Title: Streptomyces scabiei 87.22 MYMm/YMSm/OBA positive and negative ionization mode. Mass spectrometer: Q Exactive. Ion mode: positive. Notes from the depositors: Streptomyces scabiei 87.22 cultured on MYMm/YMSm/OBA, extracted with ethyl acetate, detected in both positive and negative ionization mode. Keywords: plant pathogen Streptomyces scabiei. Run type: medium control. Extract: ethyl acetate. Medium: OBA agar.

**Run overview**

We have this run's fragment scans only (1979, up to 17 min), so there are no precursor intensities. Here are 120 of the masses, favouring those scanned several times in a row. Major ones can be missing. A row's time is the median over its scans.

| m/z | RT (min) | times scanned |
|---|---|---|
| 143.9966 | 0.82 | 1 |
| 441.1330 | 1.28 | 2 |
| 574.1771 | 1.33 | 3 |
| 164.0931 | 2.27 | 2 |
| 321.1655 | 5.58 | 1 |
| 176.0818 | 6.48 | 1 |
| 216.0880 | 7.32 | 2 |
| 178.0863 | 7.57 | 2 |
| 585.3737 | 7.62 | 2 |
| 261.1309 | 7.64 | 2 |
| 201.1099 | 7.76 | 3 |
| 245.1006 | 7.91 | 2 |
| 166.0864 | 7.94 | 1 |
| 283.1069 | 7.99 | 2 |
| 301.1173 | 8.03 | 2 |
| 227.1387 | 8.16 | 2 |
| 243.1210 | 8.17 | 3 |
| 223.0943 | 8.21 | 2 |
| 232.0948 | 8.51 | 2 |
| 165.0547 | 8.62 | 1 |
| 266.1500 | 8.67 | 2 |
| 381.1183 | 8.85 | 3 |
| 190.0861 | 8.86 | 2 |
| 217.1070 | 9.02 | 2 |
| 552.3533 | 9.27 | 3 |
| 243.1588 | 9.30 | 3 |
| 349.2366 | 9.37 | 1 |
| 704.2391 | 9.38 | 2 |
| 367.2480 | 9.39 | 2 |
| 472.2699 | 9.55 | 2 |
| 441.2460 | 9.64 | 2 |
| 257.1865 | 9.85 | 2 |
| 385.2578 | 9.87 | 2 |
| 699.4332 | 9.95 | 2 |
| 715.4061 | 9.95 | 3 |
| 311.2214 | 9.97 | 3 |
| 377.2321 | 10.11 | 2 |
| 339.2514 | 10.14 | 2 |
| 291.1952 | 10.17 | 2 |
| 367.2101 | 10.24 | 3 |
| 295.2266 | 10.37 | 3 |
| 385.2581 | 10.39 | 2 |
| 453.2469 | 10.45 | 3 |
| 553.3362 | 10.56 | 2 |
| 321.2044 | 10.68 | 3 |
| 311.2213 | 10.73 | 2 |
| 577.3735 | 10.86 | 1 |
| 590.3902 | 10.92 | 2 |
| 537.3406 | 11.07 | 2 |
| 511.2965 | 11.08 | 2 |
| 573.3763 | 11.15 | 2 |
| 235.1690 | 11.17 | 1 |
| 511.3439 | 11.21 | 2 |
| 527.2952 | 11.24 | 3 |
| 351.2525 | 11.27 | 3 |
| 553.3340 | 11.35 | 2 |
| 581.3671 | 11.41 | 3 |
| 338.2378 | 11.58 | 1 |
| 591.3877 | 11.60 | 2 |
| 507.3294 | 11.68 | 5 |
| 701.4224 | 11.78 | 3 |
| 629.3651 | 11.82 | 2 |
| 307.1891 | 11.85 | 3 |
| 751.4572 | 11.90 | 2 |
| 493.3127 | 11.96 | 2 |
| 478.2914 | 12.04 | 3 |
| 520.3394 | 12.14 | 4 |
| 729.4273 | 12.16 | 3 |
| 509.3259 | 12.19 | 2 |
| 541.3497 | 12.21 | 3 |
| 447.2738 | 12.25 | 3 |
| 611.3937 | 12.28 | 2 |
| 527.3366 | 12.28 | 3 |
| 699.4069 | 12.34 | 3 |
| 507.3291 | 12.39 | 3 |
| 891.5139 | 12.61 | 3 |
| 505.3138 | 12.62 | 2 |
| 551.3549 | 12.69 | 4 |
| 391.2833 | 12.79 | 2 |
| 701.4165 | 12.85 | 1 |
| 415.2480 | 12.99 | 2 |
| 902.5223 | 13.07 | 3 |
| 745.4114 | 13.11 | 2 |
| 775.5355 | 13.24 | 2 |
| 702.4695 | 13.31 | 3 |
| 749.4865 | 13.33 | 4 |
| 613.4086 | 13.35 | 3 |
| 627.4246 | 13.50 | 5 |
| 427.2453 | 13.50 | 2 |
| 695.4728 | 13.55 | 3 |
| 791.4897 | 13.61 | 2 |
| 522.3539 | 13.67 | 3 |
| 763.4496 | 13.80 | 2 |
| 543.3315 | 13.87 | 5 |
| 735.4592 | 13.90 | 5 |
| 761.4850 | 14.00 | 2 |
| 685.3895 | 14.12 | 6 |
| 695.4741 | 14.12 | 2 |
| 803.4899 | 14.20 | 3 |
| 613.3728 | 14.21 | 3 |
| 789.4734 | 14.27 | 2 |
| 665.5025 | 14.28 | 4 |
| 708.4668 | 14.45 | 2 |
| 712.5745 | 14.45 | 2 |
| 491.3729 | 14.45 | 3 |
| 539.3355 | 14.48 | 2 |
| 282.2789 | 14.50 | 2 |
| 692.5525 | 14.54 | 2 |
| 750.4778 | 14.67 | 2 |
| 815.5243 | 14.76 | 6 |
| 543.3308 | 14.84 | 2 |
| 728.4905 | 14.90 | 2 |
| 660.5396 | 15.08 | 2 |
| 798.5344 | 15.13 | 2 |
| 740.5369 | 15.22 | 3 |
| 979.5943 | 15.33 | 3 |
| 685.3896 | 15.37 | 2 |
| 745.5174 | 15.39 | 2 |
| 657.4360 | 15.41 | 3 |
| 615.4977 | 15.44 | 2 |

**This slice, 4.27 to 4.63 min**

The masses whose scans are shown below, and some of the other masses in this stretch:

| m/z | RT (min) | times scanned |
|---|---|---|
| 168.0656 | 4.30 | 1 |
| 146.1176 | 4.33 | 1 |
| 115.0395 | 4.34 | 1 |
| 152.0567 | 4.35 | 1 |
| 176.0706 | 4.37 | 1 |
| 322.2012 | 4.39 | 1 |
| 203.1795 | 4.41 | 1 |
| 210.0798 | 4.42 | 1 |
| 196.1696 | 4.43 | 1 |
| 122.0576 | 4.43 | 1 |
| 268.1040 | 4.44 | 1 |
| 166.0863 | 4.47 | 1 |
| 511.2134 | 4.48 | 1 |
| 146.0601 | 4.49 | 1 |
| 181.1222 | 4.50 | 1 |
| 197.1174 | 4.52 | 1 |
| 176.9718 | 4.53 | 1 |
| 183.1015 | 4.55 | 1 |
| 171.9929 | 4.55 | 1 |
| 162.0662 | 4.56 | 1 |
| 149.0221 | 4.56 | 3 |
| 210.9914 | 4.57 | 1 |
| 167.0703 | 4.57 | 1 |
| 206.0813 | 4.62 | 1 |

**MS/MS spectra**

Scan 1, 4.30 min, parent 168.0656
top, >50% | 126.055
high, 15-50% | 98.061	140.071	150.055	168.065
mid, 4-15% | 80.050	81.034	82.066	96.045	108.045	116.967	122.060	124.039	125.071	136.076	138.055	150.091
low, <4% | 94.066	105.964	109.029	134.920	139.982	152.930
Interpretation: Ion formula C8H10NO3+; adduct and structure open. Estimated probability 1.00.
Assigned peaks: 80.050 C5H6N+ (loss of C3H4O3) | 81.034 C5H5O+ (loss of C3H5NO2) | 82.066 C5H8N+ (loss of C3H2O3) | 96.045 C5H6NO+ (loss of C3H4O2) | 98.061 C5H8NO+ (loss of C3H2O2) | 108.045 C6H6NO+ (loss of C2H4O2) | 122.060 C7H8NO+ (loss of CH2O2) | 124.039 C6H6NO2+ (loss of C2H4O) | 126.055 C6H8NO2+ (loss of C2H2O) | 138.055 C7H8NO2+ (loss of CH2O) | 140.071 C7H10NO2+ (loss of CO) | 150.055 C8H8NO2+ (loss of H2O) | 168.065 C8H10NO3+ precursor

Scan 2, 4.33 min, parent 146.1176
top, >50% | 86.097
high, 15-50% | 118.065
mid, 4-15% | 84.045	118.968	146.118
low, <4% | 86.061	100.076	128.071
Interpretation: Ion formula C7H16NO2+; adduct and structure open. Estimated probability 1.00.
Assigned peaks: 84.045 C4H6NO+ | 86.097 C5H12N+ (loss of C2H4O2) | 146.118 C7H16NO2+ precursor

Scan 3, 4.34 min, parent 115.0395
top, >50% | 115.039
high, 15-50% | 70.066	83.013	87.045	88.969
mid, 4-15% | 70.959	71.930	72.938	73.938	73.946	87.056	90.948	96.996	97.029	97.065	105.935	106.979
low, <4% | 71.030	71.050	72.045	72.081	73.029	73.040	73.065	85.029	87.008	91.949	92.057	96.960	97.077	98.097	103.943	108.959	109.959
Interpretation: Neutral losses: H2O to 97.029, CO to 87.045, CH4O to 83.013. By mass alone: 97.029 C5H5O2+, 87.045 C4H7O2+, 83.013 C4H3O2+, 73.029 C3H5O2+.

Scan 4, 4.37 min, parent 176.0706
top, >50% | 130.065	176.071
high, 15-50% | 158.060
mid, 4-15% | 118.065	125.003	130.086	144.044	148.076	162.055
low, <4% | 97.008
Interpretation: C10H10NO2+; most likely C10H9NO2 as [M+H]+. No structure assigned. Estimated probability 0.92.
Assigned peaks: 118.065 C8H8N+ (loss of C2H2O2) | 130.065 C9H8N+ (loss of CH2O2) | 144.044 C9H6NO+ (loss of CH4O) | 148.076 C9H10NO+ (loss of CO) | 158.060 C10H8NO+ (loss of H2O) | 162.055 C9H8NO2+ (loss of CH2) | 176.071 C10H10NO2+ precursor

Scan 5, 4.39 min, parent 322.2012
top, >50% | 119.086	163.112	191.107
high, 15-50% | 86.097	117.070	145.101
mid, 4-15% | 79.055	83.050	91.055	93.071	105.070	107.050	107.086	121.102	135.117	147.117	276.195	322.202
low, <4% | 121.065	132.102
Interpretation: [M+H]+ of C18H27NO4; a weak lead is CFA-L-isoleucine, CCC1C=C(C(=O)NC(C(=O)O)C(C)CC)C2CCC(=O)C2C1 or something close to it. Estimated probability 0.54. Likely class: Carboxylic acids and derivatives.
Assigned peaks: 79.055 C6H7+ | 83.050 C5H7O+ | 86.097 C5H12N+ | 91.055 C7H7+ | 93.071 C7H9+ | 105.070 C8H9+ | 107.050 C7H7O+ | 107.086 C8H11+ | 117.070 C9H9+ | 119.086 C9H11+ | 121.102 C9H13+ | 135.117 C10H15+ | 145.101 C11H13+ | 147.117 C11H15+ | 163.112 C11H15O+ | 191.107 C12H15O2+ | 322.202 C18H28NO4+ precursor

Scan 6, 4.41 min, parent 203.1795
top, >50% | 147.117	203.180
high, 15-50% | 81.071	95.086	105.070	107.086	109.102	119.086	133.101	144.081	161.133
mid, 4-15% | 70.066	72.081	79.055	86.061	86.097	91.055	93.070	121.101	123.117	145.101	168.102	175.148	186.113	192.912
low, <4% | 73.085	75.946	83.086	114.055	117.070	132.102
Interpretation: Precursor ion composition C15H23+; no structure assigned.
Assigned peaks: 79.055 C6H7+ | 81.071 C6H9+ | 83.086 C6H11+ | 91.055 C7H7+ | 93.070 C7H9+ | 95.086 C7H11+ | 105.070 C8H9+ (loss of C7H14) | 107.086 C8H11+ (loss of C7H12) | 109.102 C8H13+ (loss of C7H10) | 117.070 C9H9+ (loss of C6H14) | 119.086 C9H11+ (loss of C6H12) | 121.101 C9H13+ (loss of C6H10) | 123.117 C9H15+ (loss of C6H8) | 133.101 C10H13+ (loss of C5H10) | 145.101 C11H13+ (loss of C4H10) | 147.117 C11H15+ (loss of C4H8) | 161.133 C12H17+ (loss of C3H6) | 175.148 C13H19+ (loss of C2H4) | 203.180 C15H23+ precursor

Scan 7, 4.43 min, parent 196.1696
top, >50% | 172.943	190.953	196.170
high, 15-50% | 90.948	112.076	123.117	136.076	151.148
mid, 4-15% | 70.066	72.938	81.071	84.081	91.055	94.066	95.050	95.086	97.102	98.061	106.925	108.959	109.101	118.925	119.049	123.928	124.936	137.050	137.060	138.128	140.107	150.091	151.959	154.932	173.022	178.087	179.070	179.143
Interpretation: Tentative composition C12H22NO+.

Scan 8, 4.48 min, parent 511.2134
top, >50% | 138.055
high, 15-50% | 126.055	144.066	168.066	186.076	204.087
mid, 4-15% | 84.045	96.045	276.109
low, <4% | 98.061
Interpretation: Ion formula C20H35N2O13+; adduct and structure open. Estimated probability 1.00. Likely class: Organooxygen compounds.
Assigned peaks: 84.045 C4H6NO+ | 96.045 C5H6NO+ | 126.055 C6H8NO2+ | 138.055 C7H8NO2+ | 144.066 C6H10NO3+ | 168.066 C8H10NO3+ | 186.076 C8H12NO4+ | 204.087 C8H14NO5+ | 276.109 C11H18NO7+

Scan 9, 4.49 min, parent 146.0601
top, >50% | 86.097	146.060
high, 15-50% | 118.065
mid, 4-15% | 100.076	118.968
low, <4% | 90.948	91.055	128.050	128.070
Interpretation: Ion formula C9H8NO+; adduct and structure open.

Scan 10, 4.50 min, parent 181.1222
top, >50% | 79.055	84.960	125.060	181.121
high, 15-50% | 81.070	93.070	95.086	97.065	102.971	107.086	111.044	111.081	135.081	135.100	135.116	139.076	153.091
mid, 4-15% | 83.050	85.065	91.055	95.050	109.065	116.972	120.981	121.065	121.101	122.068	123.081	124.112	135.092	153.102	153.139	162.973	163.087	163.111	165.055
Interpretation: Ion formula C11H17O2+; adduct and structure open. Estimated probability 1.00.
Assigned peaks: 79.055 C6H7+ | 81.070 C6H9+ | 83.050 C5H7O+ (loss of C6H10O) | 85.065 C5H9O+ (loss of C6H8O) | 91.055 C7H7+ (loss of C4H10O2) | 93.070 C7H9+ (loss of C4H8O2) | 95.050 C6H7O+ (loss of C5H10O) | 95.086 C7H11+ (loss of C4H6O2) | 97.065 C6H9O+ (loss of C5H8O) | 107.086 C8H11+ (loss of C3H6O2) | 109.065 C7H9O+ (loss of C4H8O) | 111.044 C6H7O2+ (loss of C5H10) | 111.081 C7H11O+ (loss of C4H6O) | 121.065 C8H9O+ (loss of C3H8O) | 121.101 C9H13+ (loss of C2H4O2) | 123.081 C8H11O+ (loss of C3H6O) | 125.060 C7H9O2+ (loss of C4H8) | 135.081 C9H11O+ (loss of C2H6O) | 135.116 C10H15+ (loss of CH2O2) | 139.076 C8H11O2+ (loss of C3H6) | 153.091 C9H13O2+ (loss of C2H4) | 181.121 C11H17O2+ precursor

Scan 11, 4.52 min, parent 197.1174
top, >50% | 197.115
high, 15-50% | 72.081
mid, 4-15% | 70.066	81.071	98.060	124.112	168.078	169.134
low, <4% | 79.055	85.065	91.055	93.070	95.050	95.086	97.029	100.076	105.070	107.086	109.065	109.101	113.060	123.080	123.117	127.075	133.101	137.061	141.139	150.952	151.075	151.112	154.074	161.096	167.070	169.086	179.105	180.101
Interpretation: Neutral losses: CH2O2 to 151.112, C2H2O3 to 123.117. By mass alone: 151.112 C10H15O+, 133.101 C10H13+, 124.112 C8H14N+, 123.117 C9H15+, 123.080 C8H11O+, 113.060 C6H9O2+, 109.101 C8H13+, 109.065 C7H9O+, 107.086 C8H11+, 105.070 C8H9+, 97.029 C5H5O2+, 95.086 C7H11+, 95.050 C6H7O+, 93.070 C7H9+, 91.055 C7H7+, 81.071 C6H9+, 79.055 C6H7+.

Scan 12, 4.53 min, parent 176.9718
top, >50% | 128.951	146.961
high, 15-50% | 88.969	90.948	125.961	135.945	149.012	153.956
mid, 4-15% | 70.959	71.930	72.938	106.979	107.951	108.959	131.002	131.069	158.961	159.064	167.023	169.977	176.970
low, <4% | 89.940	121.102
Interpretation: Reads as inorganic or metal-containing ion. Estimated probability 0.80.

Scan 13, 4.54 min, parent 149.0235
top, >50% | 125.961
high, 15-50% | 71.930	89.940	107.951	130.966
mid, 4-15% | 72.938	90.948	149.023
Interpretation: Reads as inorganic or metal-containing ion. Estimated probability 0.80.

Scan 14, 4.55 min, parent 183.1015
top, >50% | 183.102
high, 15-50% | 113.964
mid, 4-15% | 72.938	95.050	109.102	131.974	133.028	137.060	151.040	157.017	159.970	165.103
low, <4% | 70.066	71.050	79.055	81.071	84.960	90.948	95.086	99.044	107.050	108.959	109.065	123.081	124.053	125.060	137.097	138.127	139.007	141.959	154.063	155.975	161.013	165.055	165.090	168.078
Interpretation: Ion formula C10H15O3+; adduct and structure open.

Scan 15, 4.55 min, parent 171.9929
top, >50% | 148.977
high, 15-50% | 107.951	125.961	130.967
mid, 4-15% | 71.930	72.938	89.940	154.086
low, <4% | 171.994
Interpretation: Reads as inorganic or metal-containing ion. Estimated probability 0.80.

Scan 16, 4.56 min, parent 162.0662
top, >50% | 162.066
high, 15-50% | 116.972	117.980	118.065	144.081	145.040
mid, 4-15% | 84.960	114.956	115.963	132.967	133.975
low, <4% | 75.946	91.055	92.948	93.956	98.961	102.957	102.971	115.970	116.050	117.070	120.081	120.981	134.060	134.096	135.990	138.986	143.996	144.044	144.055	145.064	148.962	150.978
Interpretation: C8H8N3O+; most likely C8H7N3O as [M+H]+. No structure assigned.

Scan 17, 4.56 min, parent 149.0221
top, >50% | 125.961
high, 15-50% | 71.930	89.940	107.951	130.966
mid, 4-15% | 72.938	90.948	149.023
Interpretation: Reads as inorganic or metal-containing ion. Estimated probability 0.80.

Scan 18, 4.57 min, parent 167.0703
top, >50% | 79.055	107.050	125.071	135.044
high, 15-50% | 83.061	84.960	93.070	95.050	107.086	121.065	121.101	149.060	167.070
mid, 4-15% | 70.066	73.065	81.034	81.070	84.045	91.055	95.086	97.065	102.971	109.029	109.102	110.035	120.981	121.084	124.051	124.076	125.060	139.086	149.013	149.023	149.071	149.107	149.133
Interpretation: Ion formula C9H11O3+; adduct and structure open. Estimated probability 1.00.
Assigned peaks: 79.055 C6H7+ (loss of C3H4O3) | 81.034 C5H5O+ (loss of C4H6O2) | 81.070 C6H9+ (loss of C3H2O3) | 91.055 C7H7+ (loss of C2H4O3) | 93.070 C7H9+ (loss of C2H2O3) | 95.050 C6H7O+ (loss of C3H4O2) | 95.086 C7H11+ (loss of C2O3) | 97.065 C6H9O+ (loss of C3H2O2) | 107.050 C7H7O+ (loss of C2H4O2) | 109.029 C6H5O2+ (loss of C3H6O) | 121.065 C8H9O+ (loss of CH2O2) | 125.060 C7H9O2+ (loss of C2H2O) | 135.044 C8H7O2+ (loss of CH4O) | 149.060 C9H9O2+ (loss of H2O) | 167.070 C9H11O3+ precursor

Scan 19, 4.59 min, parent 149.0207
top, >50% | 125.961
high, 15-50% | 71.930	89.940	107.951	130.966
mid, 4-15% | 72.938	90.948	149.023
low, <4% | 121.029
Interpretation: Ion formula C6H6NaO3+; adduct and structure open. This ion alone may not settle the call. Much of the strong signal is not assigned to this ion.

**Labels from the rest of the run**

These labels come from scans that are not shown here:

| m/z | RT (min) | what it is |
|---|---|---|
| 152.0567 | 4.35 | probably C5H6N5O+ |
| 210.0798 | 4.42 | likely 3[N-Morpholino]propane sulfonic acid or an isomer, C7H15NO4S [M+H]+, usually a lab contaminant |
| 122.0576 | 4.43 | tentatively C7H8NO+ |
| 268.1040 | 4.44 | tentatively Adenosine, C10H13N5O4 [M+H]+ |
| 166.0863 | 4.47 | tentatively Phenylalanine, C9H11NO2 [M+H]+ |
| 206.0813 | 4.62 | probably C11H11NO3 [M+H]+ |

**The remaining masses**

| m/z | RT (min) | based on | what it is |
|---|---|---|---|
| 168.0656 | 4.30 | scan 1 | C8H10NO3+ |
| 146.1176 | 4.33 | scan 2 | C7H16NO2+ |
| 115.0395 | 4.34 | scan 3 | not assigned |
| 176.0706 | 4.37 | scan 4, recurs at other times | probably C10H9NO2 [M+H]+ (perhaps background, or a peak's tail) |
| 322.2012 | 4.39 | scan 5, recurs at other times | tentatively CFA-L-isoleucine or an isomer, C18H27NO4 [M+H]+ (perhaps background, or a peak's tail) |
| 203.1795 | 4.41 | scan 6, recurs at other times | C15H23+ (perhaps background, or a peak's tail) |
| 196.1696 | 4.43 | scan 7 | tentatively C12H22NO+ |
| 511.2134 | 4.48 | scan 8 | C20H35N2O13+ |
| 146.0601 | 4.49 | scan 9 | probably C9H8NO+ |
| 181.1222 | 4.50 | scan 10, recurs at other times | C11H17O2+ (perhaps background, or a peak's tail) |
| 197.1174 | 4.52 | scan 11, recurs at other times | not assigned (perhaps background, or a peak's tail) |
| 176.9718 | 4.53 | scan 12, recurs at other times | probably an inorganic or metal-containing ion (perhaps background, or a peak's tail) |
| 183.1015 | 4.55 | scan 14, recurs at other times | probably C10H15O3+ (perhaps background, or a peak's tail) |
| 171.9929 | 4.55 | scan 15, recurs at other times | probably an inorganic or metal-containing ion (perhaps background, or a peak's tail) |
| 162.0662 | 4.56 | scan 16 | probably C8H7N3O [M+H]+ |
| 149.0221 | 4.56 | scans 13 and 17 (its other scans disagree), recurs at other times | probably an inorganic or metal-containing ion (perhaps background, or a peak's tail) |
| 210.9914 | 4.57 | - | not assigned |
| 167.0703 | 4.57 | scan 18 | C9H11O3+ |